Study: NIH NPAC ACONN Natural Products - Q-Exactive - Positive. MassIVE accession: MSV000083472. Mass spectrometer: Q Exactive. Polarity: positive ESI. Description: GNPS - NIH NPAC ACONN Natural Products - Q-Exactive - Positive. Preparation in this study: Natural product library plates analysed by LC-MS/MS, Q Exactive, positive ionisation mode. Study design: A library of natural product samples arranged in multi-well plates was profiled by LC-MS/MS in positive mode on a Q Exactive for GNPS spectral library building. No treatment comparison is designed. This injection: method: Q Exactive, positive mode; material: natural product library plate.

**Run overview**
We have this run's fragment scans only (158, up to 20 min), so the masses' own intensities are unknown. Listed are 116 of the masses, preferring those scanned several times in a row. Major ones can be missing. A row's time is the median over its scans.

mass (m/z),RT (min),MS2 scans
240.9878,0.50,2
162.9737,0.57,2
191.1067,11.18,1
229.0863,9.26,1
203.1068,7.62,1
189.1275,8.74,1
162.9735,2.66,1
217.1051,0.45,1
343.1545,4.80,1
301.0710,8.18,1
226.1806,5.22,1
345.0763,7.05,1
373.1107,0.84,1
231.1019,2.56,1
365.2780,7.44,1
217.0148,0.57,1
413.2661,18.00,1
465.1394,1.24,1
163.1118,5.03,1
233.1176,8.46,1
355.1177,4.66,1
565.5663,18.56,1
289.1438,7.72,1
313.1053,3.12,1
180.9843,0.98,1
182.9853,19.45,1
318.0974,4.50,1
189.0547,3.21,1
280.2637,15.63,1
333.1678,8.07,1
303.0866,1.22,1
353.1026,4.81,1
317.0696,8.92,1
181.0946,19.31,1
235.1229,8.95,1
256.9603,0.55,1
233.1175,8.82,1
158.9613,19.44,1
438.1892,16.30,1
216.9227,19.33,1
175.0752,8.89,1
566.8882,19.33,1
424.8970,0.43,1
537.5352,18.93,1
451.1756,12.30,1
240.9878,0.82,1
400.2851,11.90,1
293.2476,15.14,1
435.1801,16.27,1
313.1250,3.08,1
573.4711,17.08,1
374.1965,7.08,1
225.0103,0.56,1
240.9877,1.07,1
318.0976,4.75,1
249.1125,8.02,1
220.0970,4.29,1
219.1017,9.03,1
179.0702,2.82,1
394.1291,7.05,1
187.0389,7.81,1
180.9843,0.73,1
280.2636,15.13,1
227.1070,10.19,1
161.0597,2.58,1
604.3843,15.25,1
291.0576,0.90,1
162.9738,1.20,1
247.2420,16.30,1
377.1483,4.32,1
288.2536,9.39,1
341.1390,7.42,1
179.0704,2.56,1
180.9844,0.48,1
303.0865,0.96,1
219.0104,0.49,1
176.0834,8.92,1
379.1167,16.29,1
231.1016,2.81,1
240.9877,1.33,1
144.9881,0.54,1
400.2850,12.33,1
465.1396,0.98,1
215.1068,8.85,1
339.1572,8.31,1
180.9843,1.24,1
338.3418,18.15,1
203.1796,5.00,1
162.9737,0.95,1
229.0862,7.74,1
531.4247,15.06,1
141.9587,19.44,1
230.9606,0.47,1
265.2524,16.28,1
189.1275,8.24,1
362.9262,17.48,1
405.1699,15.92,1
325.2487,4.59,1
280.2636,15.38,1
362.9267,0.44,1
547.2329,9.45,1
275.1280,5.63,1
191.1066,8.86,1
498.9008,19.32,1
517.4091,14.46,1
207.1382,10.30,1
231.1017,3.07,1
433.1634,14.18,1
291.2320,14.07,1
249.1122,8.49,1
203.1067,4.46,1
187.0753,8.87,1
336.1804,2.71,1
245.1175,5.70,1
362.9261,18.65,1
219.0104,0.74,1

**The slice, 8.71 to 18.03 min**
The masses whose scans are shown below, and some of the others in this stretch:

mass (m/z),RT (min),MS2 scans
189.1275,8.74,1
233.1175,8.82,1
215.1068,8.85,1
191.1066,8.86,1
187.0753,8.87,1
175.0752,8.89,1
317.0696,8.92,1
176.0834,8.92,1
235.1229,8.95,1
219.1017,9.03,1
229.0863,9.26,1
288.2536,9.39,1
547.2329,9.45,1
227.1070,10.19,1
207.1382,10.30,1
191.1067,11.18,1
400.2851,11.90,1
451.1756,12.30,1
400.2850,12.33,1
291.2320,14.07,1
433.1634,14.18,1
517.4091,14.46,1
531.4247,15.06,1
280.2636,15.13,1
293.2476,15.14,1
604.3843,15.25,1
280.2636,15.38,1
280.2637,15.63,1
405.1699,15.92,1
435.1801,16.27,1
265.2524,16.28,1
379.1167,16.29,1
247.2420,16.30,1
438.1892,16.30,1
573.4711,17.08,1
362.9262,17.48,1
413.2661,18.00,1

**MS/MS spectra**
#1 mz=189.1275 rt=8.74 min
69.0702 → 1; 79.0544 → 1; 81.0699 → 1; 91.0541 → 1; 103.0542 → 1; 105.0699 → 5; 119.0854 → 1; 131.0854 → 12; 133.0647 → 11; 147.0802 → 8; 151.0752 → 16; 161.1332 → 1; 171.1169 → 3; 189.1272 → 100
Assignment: The ion is C13H17O+. Confidence 0.99.
Peak formulas, by exact mass: 189.1272 precursor | 171.1169 C13H15+ loss of H2O | 147.0802 C10H11O+ loss of C3H6 | 133.0647 C9H9O+ loss of C4H8 | 131.0854 C10H11+ loss of C3H6O | 119.0854 C9H11+ loss of C4H6O | 105.0699 C8H9+ loss of C5H8O | 91.0541 C7H7+ loss of C6H10O | 69.0702 C5H9+ loss of C8H8O

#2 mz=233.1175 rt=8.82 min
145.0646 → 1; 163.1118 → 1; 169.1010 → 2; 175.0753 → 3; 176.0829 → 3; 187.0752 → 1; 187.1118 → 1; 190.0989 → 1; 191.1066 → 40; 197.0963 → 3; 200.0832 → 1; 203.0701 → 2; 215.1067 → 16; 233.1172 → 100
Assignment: Ion C14H17O3+, likely [M+H]+ of C14H16O3; structure open. Confidence 0.97. Likely class: Benzopyrans.
Peak formulas, by exact mass: 233.1172 precursor | 215.1067 C14H15O2+ loss of H2O | 203.0701 C12H11O3+ loss of C2H6 | 197.0963 C14H13O+ loss of 2 H2O | 191.1066 C12H15O2+ loss of C2H2O | 175.0753 C11H11O2+ loss of C3H6O | 169.1010 C13H13+ loss of CH2O2 + H2O
Ranked candidates for C14H16O3 [M+H]+: Encecalin, COc1cc2c(cc1C(C)=O)C=CC(C)(C)O2: 0.12 | 1-(7-hydroxy-2,2,5-trimethylchromen-6-yl)ethanone, CC(=O)c1c(O)cc2c(c1C)C=CC(C)(C)O2: 0.06 | something else: 0.82

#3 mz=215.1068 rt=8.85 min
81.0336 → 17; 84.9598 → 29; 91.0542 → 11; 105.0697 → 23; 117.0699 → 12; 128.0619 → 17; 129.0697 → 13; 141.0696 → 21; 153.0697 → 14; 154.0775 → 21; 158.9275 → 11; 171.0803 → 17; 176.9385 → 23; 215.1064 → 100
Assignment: The ion is C14H15O2+. Confidence 1.00.
Peak formulas, by exact mass: 215.1064 precursor | 171.0803 C12H11O+ loss of C2H4O | 154.0775 C12H10+• | 153.0697 C12H9+ loss of C2H6O2 | 141.0696 C11H9+ loss of C3H6O2 | 129.0697 C10H9+ loss of C4H6O2 | 128.0619 C10H8+• | 117.0699 C9H9+ loss of C5H6O2 | 105.0697 C8H9+ loss of C6H6O2 | 91.0542 C7H7+ loss of C7H8O2 | 81.0336 C5H5O+ loss of C9H10O

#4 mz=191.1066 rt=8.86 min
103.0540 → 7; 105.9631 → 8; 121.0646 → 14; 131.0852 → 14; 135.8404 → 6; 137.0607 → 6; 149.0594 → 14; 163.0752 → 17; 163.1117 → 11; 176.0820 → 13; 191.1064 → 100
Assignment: Ion C12H15O2+, likely [M+H]+ of C12H14O2; structure open. Confidence 0.97.
Peak formulas, by exact mass: 191.1064 precursor | 163.1117 C11H15O+ loss of CO | 163.0752 C10H11O2+ loss of C2H4 | 149.0594 C9H9O2+ loss of C3H6 | 137.0607 C8H9O2+ loss of C4H6 | 131.0852 C10H11+ loss of C2H4O2 | 121.0646 C8H9O+ loss of C4H6O | 103.0540 C8H7+ loss of C4H8O2
Ranked candidates for C12H14O2 [M+H]+: Precocene I, COc1ccc2c(c1)OC(C)(C)C=C2: 0.24 | 2-ethyl-7-methoxy-2H-chromene, CCC1C=Cc2ccc(OC)cc2O1: 0.07 | 7-methoxy-2-prop-1-en-2-yl-2,3-dihydro-1-benzofuran, C=C(C)C1Cc2cccc(OC)c2O1: 0.05 | something else: 0.64

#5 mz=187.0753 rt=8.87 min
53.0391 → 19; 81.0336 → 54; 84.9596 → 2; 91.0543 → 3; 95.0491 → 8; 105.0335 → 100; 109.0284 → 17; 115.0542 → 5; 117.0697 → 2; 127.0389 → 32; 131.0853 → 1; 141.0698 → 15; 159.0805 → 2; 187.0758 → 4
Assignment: The ion is C12H11O2+. Confidence 0.99.
Peak formulas, by exact mass: 187.0758 precursor | 141.0698 C11H9+ loss of CH2O2 | 115.0542 C9H7+ loss of C3H4O2 | 109.0284 C6H5O2+ loss of C6H6 | 105.0335 C7H5O+ loss of C5H6O | 95.0491 C6H7O+ loss of C6H4O | 81.0336 C5H5O+ loss of C7H6O | 53.0391 C4H5+ loss of C8H6O2

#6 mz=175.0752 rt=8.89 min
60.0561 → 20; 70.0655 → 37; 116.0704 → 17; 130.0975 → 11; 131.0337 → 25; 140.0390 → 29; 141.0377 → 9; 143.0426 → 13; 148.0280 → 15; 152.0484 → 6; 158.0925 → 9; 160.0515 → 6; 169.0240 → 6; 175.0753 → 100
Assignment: Precursor loses H2O + NH3 to 140.0390. Small ions: 70.0655 C4H8N+. Often a marker: 70.0655 (proline immonium); isomers are possible.

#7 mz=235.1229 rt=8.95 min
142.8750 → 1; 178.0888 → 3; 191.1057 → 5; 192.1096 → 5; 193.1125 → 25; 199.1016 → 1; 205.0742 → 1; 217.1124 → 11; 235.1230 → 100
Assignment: Precursor loses H2O to 217.1124, C2H2O to 193.1125.

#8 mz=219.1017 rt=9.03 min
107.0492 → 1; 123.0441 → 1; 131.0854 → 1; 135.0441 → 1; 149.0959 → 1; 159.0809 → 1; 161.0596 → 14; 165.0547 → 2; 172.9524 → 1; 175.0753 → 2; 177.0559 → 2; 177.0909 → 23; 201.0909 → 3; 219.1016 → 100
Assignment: Ion C13H15O3+, likely [M+H]+ of C13H14O3; structure open. Confidence 0.92.
Peak formulas, by exact mass: 219.1016 precursor | 201.0909 C13H13O2+ loss of H2O | 177.0909 C11H13O2+ loss of C2H2O | 175.0753 C11H11O2+ loss of C2H4O | 165.0547 C9H9O3+ loss of C4H6 | 161.0596 C10H9O2+ loss of C3H6O | 149.0959 C10H13O+ loss of C3H2O2 | 135.0441 C8H7O2+ loss of C5H8O
Ranked candidates for C13H14O3 [M+H]+: Eupatoriochromene, CC(=O)c1cc2c(cc1O)OC(C)(C)C=C2: 0.33 | 1-(6-hydroxy-2,2-dimethylchromen-7-yl)ethanone, CC(=O)c1cc2c(cc1O)C=CC(C)(C)O2: 0.08 | 6-Hydroxytremetone, C=C(C)C1Cc2cc(C(C)=O)c(O)cc2O1: 0.04 | something else: 0.55

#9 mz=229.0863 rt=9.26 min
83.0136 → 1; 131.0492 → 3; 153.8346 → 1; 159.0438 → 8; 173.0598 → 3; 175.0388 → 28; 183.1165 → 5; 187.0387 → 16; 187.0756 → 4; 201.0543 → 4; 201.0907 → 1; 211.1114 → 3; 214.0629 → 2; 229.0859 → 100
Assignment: The ion is C14H13O3+. Confidence 1.00. Likely class: Coumarins and derivatives.
Peak formulas, by exact mass: 229.0859 precursor | 201.0907 C13H13O2+ loss of CO | 201.0543 C12H9O3+ loss of C2H4 | 187.0756 C12H11O2+ loss of C2H2O | 187.0387 C11H7O3+ loss of C3H6 | 175.0388 C10H7O3+ loss of C4H6 | 173.0598 C11H9O2+ loss of C3H4O | 159.0438 C10H7O2+ loss of C4H6O | 131.0492 C9H7O+ loss of C5H6O2

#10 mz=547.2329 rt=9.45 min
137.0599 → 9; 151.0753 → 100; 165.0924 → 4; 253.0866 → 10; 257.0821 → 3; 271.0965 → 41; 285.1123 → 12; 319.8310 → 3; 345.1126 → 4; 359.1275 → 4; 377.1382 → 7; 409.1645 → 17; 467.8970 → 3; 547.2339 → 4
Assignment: Best ion formula, uncertain: C32H35O8+. Confidence 0.56.
Peak formulas, by exact mass: 547.2339 precursor | 409.1645 C24H25O6+ loss of C8H10O2 | 377.1382 C23H21O5+ loss of C9H14O3 | 285.1123 C17H17O4+ | 271.0965 C16H15O4+ | 253.0866 C16H13O3+ | 151.0753 C9H11O2+ | 137.0599 C8H9O2+
Ranked candidates for C32H34O8 [M+H]+: COc1ccc(CCc2cc(O)cc(O)c2-c2c(O)cc(O)cc2CCc2ccc(OC)c(OC)c2)cc1OC: 0.29 | something else: 0.71

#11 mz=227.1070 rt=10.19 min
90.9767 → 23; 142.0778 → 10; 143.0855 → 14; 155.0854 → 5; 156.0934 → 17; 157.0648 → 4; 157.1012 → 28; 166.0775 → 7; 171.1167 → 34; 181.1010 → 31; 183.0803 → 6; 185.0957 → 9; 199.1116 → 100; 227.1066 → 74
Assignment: Best ion formula, uncertain: C15H15O2+. May be an in-source fragment. Confidence 0.68.
Peak formulas, by exact mass: 227.1066 precursor | 199.1116 C14H15O+ loss of CO | 185.0957 C13H13O+ loss of C2H2O | 183.0803 C13H11O+ loss of C2H4O | 181.1010 C14H13+ loss of CH2O2 | 171.1167 C13H15+ loss of C2O2 | 157.1012 C12H13+ loss of C3H2O2 | 156.0934 C12H12+• | 155.0854 C12H11+ loss of C3H4O2 | 143.0855 C11H11+ loss of C4H4O2 | 142.0778 C11H10+•

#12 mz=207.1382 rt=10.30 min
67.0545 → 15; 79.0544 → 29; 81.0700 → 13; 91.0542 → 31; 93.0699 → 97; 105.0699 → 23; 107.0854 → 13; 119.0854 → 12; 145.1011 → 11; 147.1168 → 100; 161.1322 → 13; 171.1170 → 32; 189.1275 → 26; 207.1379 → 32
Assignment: The ion is C13H19O2+. Confidence 1.00.
Peak formulas, by exact mass: 207.1379 precursor | 189.1275 C13H17O+ loss of H2O | 171.1170 C13H15+ loss of 2 H2O | 161.1322 C12H17+ loss of CH2O2 | 147.1168 C11H15+ loss of C2H4O2 | 145.1011 C11H13+ loss of C2H6O2 | 119.0854 C9H11+ loss of C4H8O2 | 107.0854 C8H11+ loss of C5H8O2 | 105.0699 C8H9+ loss of C5H10O2 | 93.0699 C7H9+ loss of C6H10O2 | 91.0542 C7H7+ loss of C6H12O2 | 81.0700 C6H9+ loss of C7H10O2 | 79.0544 C6H7+ loss of C7H12O2 | 67.0545 C5H7+ loss of C8H12O2

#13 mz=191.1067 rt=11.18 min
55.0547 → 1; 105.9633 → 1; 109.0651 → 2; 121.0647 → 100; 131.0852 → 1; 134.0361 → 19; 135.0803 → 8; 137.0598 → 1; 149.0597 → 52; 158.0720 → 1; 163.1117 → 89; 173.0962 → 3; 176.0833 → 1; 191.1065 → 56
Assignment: The ion is C12H15O2+. Confidence 0.99.
Peak formulas, by exact mass: 191.1065 precursor | 163.1117 C11H15O+ loss of CO | 149.0597 C9H9O2+ loss of C3H6 | 135.0803 C9H11O+ loss of C3H4O | 134.0361 C8H6O2+• | 121.0647 C8H9O+ loss of C4H6O

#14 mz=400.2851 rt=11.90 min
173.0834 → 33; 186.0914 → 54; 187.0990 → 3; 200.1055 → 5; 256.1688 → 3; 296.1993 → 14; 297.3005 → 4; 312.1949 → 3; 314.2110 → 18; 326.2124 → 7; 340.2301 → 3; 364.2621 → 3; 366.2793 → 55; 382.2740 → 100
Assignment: Ion C25H38NO3+, likely [M+H]+ of C25H37NO3; structure open. Confidence 0.80. Likely class: Quinolines and derivatives.
Peak formulas, by exact mass: 382.2740 C25H36NO2+ loss of H2O | 326.2124 C21H28NO2+ loss of C4H10O | 314.2110 C20H28NO2+ loss of C5H10O | 186.0914 C12H12NO+ | 173.0834 C11H11NO+•

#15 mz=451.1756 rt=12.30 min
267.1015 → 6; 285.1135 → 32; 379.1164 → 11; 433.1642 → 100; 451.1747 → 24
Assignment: Ion C26H27O7+, likely [M+H]+ of C26H26O7; structure open. Confidence 0.96. Likely class: Isoflavonoids.
Peak formulas, by exact mass: 451.1747 precursor | 433.1642 C26H25O6+ loss of H2O | 379.1164 C22H19O6+ loss of C4H8O | 267.1015 C17H15O3+ loss of C9H12O4

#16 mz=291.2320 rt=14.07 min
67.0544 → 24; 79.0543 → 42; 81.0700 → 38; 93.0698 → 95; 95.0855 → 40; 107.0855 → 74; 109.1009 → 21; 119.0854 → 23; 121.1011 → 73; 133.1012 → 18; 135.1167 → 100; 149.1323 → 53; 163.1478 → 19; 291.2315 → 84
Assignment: The ion is C19H31O2+. Confidence 1.00. Likely class: Fatty Acyls.
Peak formulas, by exact mass: 291.2315 precursor | 163.1478 C12H19+ loss of C7H12O2 | 149.1323 C11H17+ loss of C8H14O2 | 135.1167 C10H15+ loss of C9H16O2 | 133.1012 C10H13+ loss of C9H18O2 | 121.1011 C9H13+ loss of C10H18O2 | 119.0854 C9H11+ loss of C10H20O2 | 109.1009 C8H13+ loss of C11H18O2 | 107.0855 C8H11+ loss of C11H20O2 | 95.0855 C7H11+ loss of C12H20O2 | 93.0698 C7H9+ loss of C12H22O2 | 81.0700 C6H9+ | 79.0543 C6H7+ | 67.0544 C5H7+

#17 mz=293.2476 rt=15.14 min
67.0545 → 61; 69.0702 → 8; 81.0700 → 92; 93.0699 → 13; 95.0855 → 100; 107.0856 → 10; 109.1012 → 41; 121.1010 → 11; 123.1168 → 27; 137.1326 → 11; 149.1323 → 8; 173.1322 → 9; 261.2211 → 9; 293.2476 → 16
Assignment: Tentatively the lipid FA 18:3 methyl ester (C19H32O2, [M+H]+). Confidence 0.84.
Peak formulas, by exact mass: 293.2476 precursor | 261.2211 C18H29O+ loss of CH4O | 149.1323 C11H17+ loss of C8H16O2 | 137.1326 C10H17+ loss of C9H16O2 | 123.1168 C9H15+ loss of C10H18O2 | 121.1010 C9H13+ loss of C10H20O2 | 109.1012 C8H13+ loss of C11H20O2 | 107.0856 C8H11+ loss of C11H22O2 | 95.0855 C7H11+ loss of C12H22O2 | 93.0699 C7H9+ | 81.0700 C6H9+ | 69.0702 C5H9+ | 67.0545 C5H7+

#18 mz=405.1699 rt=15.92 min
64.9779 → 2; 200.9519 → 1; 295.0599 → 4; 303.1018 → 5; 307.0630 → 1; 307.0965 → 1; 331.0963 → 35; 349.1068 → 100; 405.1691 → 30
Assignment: osajin, CC(C)=CCc1c2c(c3occ(-c4ccc(O)cc4)c(=O)c3c1O)C=CC(C)(C)O2 or a close isomer (C25H24O5, [M+H]+). Confidence 0.91. Likely class: Isoflavonoids.
Peak formulas, by exact mass: 405.1691 precursor | 349.1068 C21H17O5+ loss of C4H8 | 331.0963 C21H15O4+ loss of C4H10O | 303.1018 C20H15O3+ loss of C5H10O2
Ranked candidates for C25H24O5 [M+H]+: osajin, CC(C)=CCc1c2c(c3occ(-c4ccc(O)cc4)c(=O)c3c1O)C=CC(C)(C)O2: 0.46 | Warangalone, CC(C)=CCc1c2c(c(O)c3c(=O)c(-c4ccc(O)cc4)coc13)C=CC(C)(C)O2: 0.03 | something else: 0.51

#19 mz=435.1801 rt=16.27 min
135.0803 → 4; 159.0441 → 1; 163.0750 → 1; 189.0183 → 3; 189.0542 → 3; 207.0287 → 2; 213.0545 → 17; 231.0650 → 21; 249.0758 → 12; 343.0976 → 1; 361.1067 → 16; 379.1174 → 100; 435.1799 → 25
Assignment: Ion C26H27O6+, likely [M+H]+ of C26H26O6; structure open. Confidence 0.92. Likely class: Isoflavonoids.
Peak formulas, by exact mass: 435.1799 precursor | 379.1174 C22H19O6+ loss of C4H8 | 361.1067 C22H17O5+ loss of C4H10O | 249.0758 C13H13O5+ loss of C13H14O | 231.0650 C13H11O4+ | 213.0545 C13H9O3+
Ranked candidates for C26H26O6 [M+H]+: COc1cc(O)ccc1-c1coc2c(CC=C(C)C)c3c(c(O)c2c1=O)C=CC(C)(C)O3: 0.28 | something else: 0.72

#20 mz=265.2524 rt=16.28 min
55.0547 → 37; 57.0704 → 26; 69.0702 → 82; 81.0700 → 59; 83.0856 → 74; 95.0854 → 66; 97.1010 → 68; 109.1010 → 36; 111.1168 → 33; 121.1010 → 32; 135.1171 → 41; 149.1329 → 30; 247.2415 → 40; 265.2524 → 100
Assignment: The ion is C18H33O+. Confidence 1.00. Likely class: Fatty Acyls.
Peak formulas, by exact mass: 265.2524 precursor | 247.2415 C18H31+ loss of H2O | 149.1329 C11H17+ loss of C7H16O | 135.1171 C10H15+ loss of C8H18O | 121.1010 C9H13+ loss of C9H20O | 111.1168 C8H15+ loss of C10H18O | 109.1010 C8H13+ loss of C10H20O | 97.1010 C7H13+ loss of C11H20O | 95.0854 C7H11+ loss of C11H22O | 83.0856 C6H11+ loss of C12H22O | 81.0700 C6H9+ loss of C12H24O | 69.0702 C5H9+ loss of C13H24O | 57.0704 C4H9+ | 55.0547 C4H7+

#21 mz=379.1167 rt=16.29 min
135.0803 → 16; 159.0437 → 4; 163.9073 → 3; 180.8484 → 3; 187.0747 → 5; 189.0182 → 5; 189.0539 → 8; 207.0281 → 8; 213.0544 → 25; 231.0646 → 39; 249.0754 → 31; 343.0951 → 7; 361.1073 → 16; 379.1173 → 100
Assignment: Candidate ion formulas, none certain: C22H19O6+, score 0.59; C14H23N2O8S+, score 0.20; C16H20N4O5P+, score 0.12. If C22H19O6+: assigned product ions: 361.1073 C22H17O5+, 343.0951 C22H15O4+, 249.0754 C13H13O5+, 231.0646 C13H11O4+, 213.0544 C13H9O3+, 207.0281 C10H7O5+, 189.0539 C11H9O3+, 187.0747 C12H11O2+, 159.0437 C10H7O2+, 135.0803 C9H11O+. Precursor loses 2 H2O to 343.0951.

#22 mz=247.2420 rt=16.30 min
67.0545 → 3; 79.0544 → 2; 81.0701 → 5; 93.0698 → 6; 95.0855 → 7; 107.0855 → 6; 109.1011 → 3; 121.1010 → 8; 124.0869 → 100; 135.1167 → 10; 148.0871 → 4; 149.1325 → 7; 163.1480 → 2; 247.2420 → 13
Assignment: The ion is C18H31+. Some main peaks are unassigned, so the spectrum may be mixed.

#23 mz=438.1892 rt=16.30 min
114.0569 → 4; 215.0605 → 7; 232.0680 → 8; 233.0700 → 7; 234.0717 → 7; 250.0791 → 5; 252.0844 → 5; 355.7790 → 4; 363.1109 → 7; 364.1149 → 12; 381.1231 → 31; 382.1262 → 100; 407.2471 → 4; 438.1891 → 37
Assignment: Best ion formula, uncertain: C23H29NNaO6+. Confidence 0.56.
Peak formulas, by exact mass: 438.1891 precursor | 382.1262 C19H21NNaO6+ loss of C4H8 | 364.1149 C19H19NNaO5+ loss of C4H10O | 252.0844 C10H15NNaO5+ loss of C13H14O

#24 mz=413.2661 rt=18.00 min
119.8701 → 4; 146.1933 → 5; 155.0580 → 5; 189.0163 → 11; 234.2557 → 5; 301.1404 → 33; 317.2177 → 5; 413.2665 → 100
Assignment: Tentatively Dioctyl Phthalate, CCCCCCCCOC(=O)c1ccccc1C(=O)OCCCCCCCC or a related isomer (C24H38O4, [M+Na]+). Confidence 0.55. Likely class: Benzene and substituted derivatives.
Peak formulas, by exact mass: 413.2665 precursor | 301.1404 C16H22NaO4+ loss of C8H16 | 189.0163 C8H6NaO4+

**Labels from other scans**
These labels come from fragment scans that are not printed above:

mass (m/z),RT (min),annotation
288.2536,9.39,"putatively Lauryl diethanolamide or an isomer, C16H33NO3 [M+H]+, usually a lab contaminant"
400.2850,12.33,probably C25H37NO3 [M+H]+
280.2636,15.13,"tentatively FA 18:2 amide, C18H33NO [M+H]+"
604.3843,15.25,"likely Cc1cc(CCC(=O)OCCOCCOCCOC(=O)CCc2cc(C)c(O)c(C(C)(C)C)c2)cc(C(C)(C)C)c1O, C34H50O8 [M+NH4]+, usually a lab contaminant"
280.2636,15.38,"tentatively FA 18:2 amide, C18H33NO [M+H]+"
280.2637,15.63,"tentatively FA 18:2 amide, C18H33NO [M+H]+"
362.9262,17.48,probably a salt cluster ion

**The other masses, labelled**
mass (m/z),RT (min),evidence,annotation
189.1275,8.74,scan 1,C13H17O+
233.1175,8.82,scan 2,probably C14H16O3 [M+H]+
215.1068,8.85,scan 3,C14H15O2+
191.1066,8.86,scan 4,probably C12H14O2 [M+H]+
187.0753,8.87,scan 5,C12H11O2+
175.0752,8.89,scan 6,unknown
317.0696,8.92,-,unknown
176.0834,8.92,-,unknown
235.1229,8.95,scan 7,unknown
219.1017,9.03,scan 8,probably C13H14O3 [M+H]+
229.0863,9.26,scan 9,C14H13O3+
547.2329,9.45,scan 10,tentatively C32H35O8+
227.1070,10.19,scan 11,tentatively C15H15O2+
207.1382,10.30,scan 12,C13H19O2+
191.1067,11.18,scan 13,C12H15O2+
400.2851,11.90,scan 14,probably C25H37NO3 [M+H]+
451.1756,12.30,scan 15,probably C26H26O7 [M+H]+
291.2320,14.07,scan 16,C19H31O2+
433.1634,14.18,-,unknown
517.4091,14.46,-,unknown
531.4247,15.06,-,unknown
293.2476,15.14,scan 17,"tentatively FA 18:3 methyl ester, C19H32O2 [M+H]+"
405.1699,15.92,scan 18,"osajin or an isomer, C25H24O5 [M+H]+"
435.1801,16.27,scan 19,probably C26H26O6 [M+H]+
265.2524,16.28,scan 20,C18H33O+
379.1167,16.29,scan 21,unknown
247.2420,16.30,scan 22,probably C18H31+ (the spectrum may be mixed)
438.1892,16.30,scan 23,tentatively C23H29NNaO6+
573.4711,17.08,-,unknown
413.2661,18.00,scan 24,"tentatively Dioctyl Phthalate or an isomer, C24H38O4 [M+Na]+, usually a lab contaminant"